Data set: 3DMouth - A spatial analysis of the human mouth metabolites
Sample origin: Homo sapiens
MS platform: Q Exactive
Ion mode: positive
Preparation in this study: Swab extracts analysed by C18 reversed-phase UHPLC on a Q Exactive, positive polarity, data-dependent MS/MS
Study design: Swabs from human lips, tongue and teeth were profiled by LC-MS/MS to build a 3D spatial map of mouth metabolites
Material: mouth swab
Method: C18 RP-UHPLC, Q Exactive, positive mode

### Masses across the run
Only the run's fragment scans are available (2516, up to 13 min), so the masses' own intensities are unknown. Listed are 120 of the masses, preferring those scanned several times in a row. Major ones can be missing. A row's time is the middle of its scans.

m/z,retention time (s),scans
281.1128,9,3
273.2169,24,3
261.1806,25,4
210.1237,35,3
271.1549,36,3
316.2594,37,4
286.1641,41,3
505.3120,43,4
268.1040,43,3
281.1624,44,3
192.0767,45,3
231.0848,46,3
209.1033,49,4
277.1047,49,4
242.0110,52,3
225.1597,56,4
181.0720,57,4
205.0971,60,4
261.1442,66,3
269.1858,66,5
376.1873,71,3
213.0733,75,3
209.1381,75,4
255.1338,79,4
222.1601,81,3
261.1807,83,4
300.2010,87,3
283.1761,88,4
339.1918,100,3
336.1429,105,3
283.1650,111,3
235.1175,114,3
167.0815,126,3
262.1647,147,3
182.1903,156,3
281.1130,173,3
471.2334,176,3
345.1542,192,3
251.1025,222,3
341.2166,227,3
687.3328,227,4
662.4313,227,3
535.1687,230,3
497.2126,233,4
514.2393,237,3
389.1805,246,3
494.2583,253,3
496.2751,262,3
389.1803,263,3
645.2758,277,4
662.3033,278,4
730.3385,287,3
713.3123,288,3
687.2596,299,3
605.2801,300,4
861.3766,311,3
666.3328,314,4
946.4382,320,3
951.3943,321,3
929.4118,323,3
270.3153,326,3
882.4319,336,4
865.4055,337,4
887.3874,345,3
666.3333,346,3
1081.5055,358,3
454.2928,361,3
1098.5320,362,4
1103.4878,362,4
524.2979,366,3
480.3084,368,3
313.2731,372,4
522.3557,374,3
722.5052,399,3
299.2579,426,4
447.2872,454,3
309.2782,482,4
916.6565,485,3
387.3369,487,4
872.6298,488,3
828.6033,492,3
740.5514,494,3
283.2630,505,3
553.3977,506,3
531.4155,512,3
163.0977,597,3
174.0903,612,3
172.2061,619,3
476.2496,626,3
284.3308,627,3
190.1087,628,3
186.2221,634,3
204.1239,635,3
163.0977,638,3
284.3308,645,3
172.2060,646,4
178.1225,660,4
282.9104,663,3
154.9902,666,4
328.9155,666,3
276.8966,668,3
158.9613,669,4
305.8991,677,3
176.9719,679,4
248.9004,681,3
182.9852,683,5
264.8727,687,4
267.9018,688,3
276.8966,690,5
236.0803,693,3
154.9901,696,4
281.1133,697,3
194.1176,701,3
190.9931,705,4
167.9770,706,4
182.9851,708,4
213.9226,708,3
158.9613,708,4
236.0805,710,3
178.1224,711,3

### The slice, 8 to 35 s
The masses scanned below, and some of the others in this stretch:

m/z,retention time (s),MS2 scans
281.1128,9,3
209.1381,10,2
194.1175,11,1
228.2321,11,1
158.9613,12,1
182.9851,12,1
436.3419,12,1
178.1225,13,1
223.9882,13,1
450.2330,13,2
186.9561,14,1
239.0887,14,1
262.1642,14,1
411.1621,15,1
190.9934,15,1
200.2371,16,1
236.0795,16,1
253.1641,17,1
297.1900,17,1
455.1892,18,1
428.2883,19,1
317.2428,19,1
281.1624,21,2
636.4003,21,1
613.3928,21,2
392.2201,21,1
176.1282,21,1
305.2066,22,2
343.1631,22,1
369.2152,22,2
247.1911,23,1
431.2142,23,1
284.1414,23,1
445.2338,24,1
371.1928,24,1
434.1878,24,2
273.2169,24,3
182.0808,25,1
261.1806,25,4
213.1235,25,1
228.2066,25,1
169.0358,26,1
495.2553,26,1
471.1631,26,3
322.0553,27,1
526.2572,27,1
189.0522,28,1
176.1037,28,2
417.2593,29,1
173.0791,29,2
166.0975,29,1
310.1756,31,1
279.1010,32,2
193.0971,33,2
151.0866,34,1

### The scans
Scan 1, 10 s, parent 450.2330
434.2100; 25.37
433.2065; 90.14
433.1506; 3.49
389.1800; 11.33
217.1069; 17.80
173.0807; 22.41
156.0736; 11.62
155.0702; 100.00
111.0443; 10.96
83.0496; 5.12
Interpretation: Likely 1,4,7,14,17,20-hexaoxacyclohexacosane-8,13,21,26-tetrone, O=C1CCCCC(=O)OCCOCCOC(=O)CCCCC(=O)OCCOCCO1 (C20H32O10, [M+NH4]+). (p = 0.74). Likely class: Carboxylic acids and derivatives.
Structure candidates for C20H32O10 [M+NH4]+, most likely first:
- 1,4,7,14,17,20-hexaoxacyclohexacosane-8,13,21,26-tetrone, O=C1CCCCC(=O)OCCOCCOC(=O)CCCCC(=O)OCCOCCO1 74%
- something else 26%
Assigned peaks:
- 83.0496: C5H7O+
- 111.0443: C6H7O2+
- 173.0807: C8H13O4+
- 217.1069: C10H17O5+
- 389.1800: C18H29O9+
- 433.2065: C20H33O10+

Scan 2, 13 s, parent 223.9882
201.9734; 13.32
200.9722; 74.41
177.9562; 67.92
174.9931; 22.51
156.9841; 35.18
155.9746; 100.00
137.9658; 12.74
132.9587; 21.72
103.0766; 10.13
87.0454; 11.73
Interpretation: Likely inorganic or metal-containing ion. (p = 0.80)

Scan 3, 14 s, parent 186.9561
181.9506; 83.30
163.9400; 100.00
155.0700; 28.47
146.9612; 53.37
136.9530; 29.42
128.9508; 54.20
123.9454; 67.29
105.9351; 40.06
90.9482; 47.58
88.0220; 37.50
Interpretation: Likely inorganic or metal-containing ion. (p = 0.80)

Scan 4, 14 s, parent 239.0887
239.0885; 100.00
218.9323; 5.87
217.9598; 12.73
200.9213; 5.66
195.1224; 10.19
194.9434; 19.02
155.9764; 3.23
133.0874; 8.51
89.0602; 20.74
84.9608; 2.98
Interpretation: The ion is C10H16NaO5+. Another ion of the same compound would help confirm this.

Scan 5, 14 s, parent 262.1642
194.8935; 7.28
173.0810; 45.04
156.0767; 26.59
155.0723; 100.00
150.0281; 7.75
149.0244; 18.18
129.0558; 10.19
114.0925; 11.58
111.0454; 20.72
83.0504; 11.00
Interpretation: Tentative composition C12H24NO5+. This scan alone may not settle the call.

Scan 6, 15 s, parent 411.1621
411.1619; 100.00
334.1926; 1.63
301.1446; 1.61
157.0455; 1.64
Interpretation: Tentative composition C22H21F2N4O2+. (p = 0.52).
Assigned peaks:
- 301.1446: C19H17N4+
- 411.1619: C22H21F2N4O2+ (precursor)

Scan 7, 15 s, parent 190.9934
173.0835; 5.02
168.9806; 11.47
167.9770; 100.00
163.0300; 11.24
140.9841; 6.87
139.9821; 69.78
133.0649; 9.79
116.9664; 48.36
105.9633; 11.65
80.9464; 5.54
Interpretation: Likely inorganic or metal-containing ion. (p = 0.80)

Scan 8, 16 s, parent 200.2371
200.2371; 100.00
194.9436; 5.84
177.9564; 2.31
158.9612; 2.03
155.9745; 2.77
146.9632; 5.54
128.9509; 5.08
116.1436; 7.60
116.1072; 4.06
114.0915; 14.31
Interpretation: Tentative composition C13H30N+.

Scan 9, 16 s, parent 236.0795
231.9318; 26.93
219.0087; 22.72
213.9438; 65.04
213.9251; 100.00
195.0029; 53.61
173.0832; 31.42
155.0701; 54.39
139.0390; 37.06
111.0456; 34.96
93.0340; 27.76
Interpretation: Low-mass fragments fit 93.0340 C6H5O+.

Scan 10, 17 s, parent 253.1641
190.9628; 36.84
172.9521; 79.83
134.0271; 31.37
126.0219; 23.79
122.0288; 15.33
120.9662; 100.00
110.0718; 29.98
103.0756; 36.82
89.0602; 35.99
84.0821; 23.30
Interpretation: Low-mass fragments fit 103.0756 C5H11O2+, 89.0602 C4H9O2+.

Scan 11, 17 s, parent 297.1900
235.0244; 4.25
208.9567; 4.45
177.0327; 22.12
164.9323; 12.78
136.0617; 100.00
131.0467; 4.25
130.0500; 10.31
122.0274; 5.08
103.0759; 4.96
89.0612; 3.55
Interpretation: Tentative composition C13H29O7+. This scan alone may not settle the call. Much of the strong signal is not assigned to this ion.

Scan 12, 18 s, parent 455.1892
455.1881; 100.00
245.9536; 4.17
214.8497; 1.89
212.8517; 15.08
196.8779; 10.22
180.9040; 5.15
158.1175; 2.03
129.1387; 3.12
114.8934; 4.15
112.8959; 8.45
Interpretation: The ion is C20H32NaO10+. Another ion of the same compound would help confirm this.

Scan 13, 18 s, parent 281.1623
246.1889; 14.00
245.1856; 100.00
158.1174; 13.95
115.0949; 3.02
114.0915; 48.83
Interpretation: Losses from the precursor: HCl to 245.1856. Low-mass fragments fit 114.0915 C6H12NO+.

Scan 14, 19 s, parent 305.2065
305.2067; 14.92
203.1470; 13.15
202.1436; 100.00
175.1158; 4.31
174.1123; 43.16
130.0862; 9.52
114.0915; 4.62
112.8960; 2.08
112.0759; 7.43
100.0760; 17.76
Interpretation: Ranked ion formulas (unconfirmed): C14H29N2O5+, score 0.69. The first would be C14H28N2O5 as [M+H]+. Under C14H29N2O5+: fragments: 202.1436 C10H20NO3+, 174.1123 C8H16NO3+, 130.0862 C6H12NO2+, 114.0915 C6H12NO+, 112.0759 C6H10NO+, 100.0760 C5H10NO+.

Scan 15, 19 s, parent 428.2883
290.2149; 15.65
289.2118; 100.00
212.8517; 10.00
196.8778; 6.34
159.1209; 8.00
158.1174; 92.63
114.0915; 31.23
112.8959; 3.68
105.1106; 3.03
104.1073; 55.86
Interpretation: Low-mass fragments fit 114.0915 C6H12NO+, 104.1073 C5H14NO+.

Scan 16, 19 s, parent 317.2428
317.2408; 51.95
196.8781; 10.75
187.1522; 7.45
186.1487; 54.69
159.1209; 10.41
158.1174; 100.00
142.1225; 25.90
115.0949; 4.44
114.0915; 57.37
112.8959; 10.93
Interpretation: Low-mass fragments fit 114.0915 C6H12NO+. Ranked ion formulas (unconfirmed): C16H33N2O4+, score 0.37.

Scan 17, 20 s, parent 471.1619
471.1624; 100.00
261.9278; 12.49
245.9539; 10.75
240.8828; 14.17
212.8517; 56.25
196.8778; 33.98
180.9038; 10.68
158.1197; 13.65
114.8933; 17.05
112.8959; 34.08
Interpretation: No confident match or formula.

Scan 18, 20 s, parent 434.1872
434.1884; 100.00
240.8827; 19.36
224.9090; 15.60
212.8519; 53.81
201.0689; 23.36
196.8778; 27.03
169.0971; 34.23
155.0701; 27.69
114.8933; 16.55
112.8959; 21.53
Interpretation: Tentative composition C17H32N5O4S2+. This scan alone may not settle the call.

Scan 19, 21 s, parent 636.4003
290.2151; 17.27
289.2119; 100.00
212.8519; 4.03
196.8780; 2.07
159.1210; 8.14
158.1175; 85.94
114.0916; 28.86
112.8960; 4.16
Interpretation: Low-mass fragments fit 158.1175 C8H16NO2+, 114.0916 C6H12NO+.

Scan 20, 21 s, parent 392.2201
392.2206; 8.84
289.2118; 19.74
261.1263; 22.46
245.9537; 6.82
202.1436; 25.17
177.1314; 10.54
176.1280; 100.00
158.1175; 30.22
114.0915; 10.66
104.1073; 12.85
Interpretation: Low-mass fragments fit 114.0915 C6H12NO+, 104.1073 C5H14NO+. Ranked ion formulas (unconfirmed): C18H35NO6P+, score 0.10.

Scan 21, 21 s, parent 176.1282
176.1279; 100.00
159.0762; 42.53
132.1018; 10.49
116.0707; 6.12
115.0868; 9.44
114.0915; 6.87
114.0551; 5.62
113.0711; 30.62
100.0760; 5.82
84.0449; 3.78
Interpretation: Tentative composition C8H18NO3+.

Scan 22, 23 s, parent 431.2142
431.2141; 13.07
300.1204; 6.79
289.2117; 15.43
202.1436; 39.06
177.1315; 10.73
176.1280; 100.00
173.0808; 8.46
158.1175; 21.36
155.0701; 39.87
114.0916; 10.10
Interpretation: Low-mass fragments fit 114.0916 C6H12NO+.

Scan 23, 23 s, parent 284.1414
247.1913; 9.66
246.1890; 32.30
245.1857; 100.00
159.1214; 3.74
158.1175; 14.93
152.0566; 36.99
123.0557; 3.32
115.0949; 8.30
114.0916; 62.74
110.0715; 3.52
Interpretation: Low-mass fragments fit 158.1175 C8H16NO2+, 114.0916 C6H12NO+.

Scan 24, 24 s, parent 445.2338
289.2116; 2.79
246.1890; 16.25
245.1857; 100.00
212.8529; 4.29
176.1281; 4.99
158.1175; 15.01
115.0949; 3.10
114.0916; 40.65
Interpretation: Low-mass fragments fit 114.0916 C6H12NO+. Ranked ion formulas (unconfirmed): C24H33N2O6+, score 0.18.

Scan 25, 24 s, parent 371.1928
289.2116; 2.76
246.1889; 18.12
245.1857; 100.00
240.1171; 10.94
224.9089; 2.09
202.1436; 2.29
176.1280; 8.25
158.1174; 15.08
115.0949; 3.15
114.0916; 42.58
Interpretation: Low-mass fragments fit 114.0916 C6H12NO+. Ranked ion formulas (unconfirmed): C16H27N4O6+, score 0.10.

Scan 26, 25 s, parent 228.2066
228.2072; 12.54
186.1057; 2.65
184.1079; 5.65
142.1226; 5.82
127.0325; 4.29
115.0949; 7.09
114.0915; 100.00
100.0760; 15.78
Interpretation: Tentative composition C12H26N3O+. (p = 0.68).
Assigned peaks:
- 100.0760: C5H10NO+
- 114.0915: C6H12NO+
- 142.1226: C8H16NO+
- 228.2072: C12H26N3O+ (precursor)

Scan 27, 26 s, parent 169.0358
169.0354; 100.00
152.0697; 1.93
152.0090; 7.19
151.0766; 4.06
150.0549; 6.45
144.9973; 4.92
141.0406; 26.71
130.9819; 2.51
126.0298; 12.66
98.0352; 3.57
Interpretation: [M+H]+ of C5H4N4O3; best candidate, uncertain: Uric acid, O=c1[nH]c(=O)c2[nH]c(O)nc2[nH]1. (p = 0.60). Likely class: Imidazopyrimidines.
Structure candidates for C5H4N4O3 [M+H]+, most likely first:
- Uric acid, O=c1[nH]c(=O)c2[nH]c(O)nc2[nH]1 60%
- 2,4-dihydro-1H-pyrazolo[4,3-d]pyrimidine-3,5,7-trione, O=c1[nH]c(=O)c2[nH][nH]c(=O)c2[nH]1 13%
- something else 27%
Assigned peaks:
- 98.0352: C3H4N3O+
- 126.0298: C4H4N3O2+
- 141.0406: C4H5N4O2+
- 169.0354: C5H5N4O3+ (precursor)

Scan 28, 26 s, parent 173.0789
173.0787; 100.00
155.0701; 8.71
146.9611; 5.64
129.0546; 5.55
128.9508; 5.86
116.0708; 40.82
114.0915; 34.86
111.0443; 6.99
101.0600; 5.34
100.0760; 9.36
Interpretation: Low-mass fragments fit 129.0546 C6H9O3+, 116.0708 C5H10NO2+, 101.0600 C5H9O2+, 100.0760 C5H10NO+.

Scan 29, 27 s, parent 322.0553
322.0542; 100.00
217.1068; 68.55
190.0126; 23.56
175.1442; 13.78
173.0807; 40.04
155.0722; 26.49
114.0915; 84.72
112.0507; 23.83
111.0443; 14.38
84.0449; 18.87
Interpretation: Tentative composition C10H13KN5O5+. This scan alone may not settle the call. (p = 0.76).
Assigned peaks:
- 84.0449: C4H6NO+
- 111.0443: C6H7O2+
- 112.0507: C4H6N3O+
- 114.0915: C6H12NO+
- 190.0126: C5H5KN5O+
- 322.0542: C10H13KN5O5+ (precursor)

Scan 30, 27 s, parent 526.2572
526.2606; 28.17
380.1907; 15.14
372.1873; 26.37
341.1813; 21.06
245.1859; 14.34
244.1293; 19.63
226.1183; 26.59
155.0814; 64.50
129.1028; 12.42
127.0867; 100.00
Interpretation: Low-mass fragments fit 129.1028 C6H13N2O+, 127.0867 C6H11N2O+.

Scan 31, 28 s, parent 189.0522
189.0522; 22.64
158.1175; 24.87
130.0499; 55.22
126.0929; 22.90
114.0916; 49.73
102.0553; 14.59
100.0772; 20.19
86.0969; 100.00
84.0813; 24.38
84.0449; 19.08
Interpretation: Low-mass fragments fit 130.0499 C5H8NO3+, 102.0553 C4H8NO2+, 84.0449 C4H6NO+.

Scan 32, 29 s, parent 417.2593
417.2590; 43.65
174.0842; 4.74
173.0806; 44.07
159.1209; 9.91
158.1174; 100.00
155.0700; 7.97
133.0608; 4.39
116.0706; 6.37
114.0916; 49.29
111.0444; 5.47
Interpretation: Ranked ion formulas (unconfirmed): C20H37N2O7+, score 0.50. Under C20H37N2O7+: fragment formulas: 173.0806 C8H13O4+, 158.1174 C8H16NO2+, 133.0608 C4H9N2O3+, 116.0706 C5H10NO2+, 114.0916 C6H12NO+, 111.0444 C6H7O2+.

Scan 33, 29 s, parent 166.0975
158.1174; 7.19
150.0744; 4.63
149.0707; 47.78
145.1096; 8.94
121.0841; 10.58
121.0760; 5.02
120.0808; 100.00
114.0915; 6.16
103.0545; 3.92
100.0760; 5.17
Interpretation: Ion C8H12N3O+, likely [M+H]+ of C8H11N3O; structure open.

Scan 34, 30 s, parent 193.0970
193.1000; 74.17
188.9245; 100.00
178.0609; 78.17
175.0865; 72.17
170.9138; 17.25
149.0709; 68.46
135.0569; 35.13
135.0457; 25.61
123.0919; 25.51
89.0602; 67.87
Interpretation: Losses from the precursor: H2O to 175.0865. Low-mass fragments fit 123.0919 C7H11N2+, 89.0602 C4H9O2+.

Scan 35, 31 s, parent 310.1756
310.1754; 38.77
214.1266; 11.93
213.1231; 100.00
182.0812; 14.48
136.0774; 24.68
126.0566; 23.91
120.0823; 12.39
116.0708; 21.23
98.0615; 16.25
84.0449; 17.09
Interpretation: Tentatively Pro-Pro-Pro, O=C(O)C1CCCN1C(=O)C1CCCN1C(=O)C1CCCN1 or a related isomer (C15H23N3O4, [M+H]+). This scan alone may not settle the call. (p = 0.70).
Assigned peaks:
- 84.0449: C4H6NO+
- 116.0708: C5H10NO2+
- 182.0812: C9H12NO3+
- 213.1231: C10H17N2O3+
- 310.1754: C15H24N3O4+ (precursor)

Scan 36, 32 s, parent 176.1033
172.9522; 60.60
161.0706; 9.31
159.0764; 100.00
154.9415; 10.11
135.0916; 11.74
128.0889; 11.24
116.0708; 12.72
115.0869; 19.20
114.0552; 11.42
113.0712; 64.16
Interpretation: [M+H]+ of C6H13N3O3; best candidate, uncertain: Citrulline, NC(=O)NCCCC(N)C(=O)O. (p = 0.64). Likely class: Carboxylic acids and derivatives.
Structure candidates for C6H13N3O3 [M+H]+, most likely first:
- Citrulline, NC(=O)NCCCC(N)C(=O)O 64%
- something else 36%
Assigned peaks:
- 113.0712: C5H9N2O+
- 114.0552: C5H8NO2+
- 115.0869: C5H11N2O+
- 116.0708: C5H10NO2+
- 159.0764: C6H11N2O3+

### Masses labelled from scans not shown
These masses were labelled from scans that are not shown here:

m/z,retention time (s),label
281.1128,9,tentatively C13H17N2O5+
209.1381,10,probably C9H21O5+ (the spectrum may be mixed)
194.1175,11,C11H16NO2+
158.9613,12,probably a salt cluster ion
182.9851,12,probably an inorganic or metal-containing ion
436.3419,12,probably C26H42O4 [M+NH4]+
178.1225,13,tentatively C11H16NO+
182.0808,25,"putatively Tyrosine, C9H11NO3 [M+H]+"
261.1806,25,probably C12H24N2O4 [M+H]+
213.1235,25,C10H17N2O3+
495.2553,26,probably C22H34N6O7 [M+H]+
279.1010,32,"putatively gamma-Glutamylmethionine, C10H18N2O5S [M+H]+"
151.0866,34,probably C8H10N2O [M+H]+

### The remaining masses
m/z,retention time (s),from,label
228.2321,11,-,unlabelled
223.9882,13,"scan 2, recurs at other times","probably an inorganic or metal-containing ion (perhaps background, or a peak's tail)"
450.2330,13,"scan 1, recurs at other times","likely 1,4,7,14,17,20-hexaoxacyclohexacosane-8,13,21,26-tetrone, C20H32O10 [M+NH4]+, usually a lab contaminant (perhaps background, or a peak's tail)"
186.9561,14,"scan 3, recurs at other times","probably an inorganic or metal-containing ion (perhaps background, or a peak's tail)"
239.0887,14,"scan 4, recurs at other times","probably C10H16NaO5+ (perhaps background, or a peak's tail)"
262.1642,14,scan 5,tentatively C12H24NO5+
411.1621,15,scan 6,tentatively C22H21F2N4O2+
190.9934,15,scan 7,probably an inorganic or metal-containing ion
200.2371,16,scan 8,tentatively C13H30N+
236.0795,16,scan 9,unlabelled
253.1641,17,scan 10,unlabelled
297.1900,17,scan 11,tentatively C13H29O7+ (the spectrum may be mixed)
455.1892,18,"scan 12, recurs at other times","probably C20H32NaO10+ (perhaps background, or a peak's tail)"
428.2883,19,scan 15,unlabelled
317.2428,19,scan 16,unlabelled
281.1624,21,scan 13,unlabelled
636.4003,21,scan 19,unlabelled
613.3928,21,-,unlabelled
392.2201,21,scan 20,unlabelled
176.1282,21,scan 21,tentatively C8H18NO3+
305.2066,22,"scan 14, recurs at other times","unlabelled (perhaps background, or a peak's tail)"
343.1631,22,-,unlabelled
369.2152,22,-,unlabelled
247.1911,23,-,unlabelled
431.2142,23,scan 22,unlabelled
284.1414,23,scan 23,unlabelled
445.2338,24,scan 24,unlabelled
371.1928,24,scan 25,unlabelled
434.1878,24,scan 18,tentatively C17H32N5O4S2+
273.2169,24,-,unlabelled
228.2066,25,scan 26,tentatively C12H26N3O+
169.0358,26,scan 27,"tentatively Uric acid, C5H4N4O3 [M+H]+"
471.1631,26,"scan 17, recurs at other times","unlabelled (perhaps background, or a peak's tail)"
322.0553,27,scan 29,tentatively C10H13KN5O5+
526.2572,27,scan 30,unlabelled
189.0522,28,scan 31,unlabelled
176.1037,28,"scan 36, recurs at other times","tentatively Citrulline, C6H13N3O3 [M+H]+ (perhaps background, or a peak's tail)"
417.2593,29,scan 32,unlabelled
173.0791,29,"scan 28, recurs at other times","unlabelled (perhaps background, or a peak's tail)"
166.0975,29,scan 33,probably C8H11N3O [M+H]+
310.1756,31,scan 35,"tentatively Pro-Pro-Pro or an isomer, C15H23N3O4 [M+H]+"
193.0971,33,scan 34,unlabelled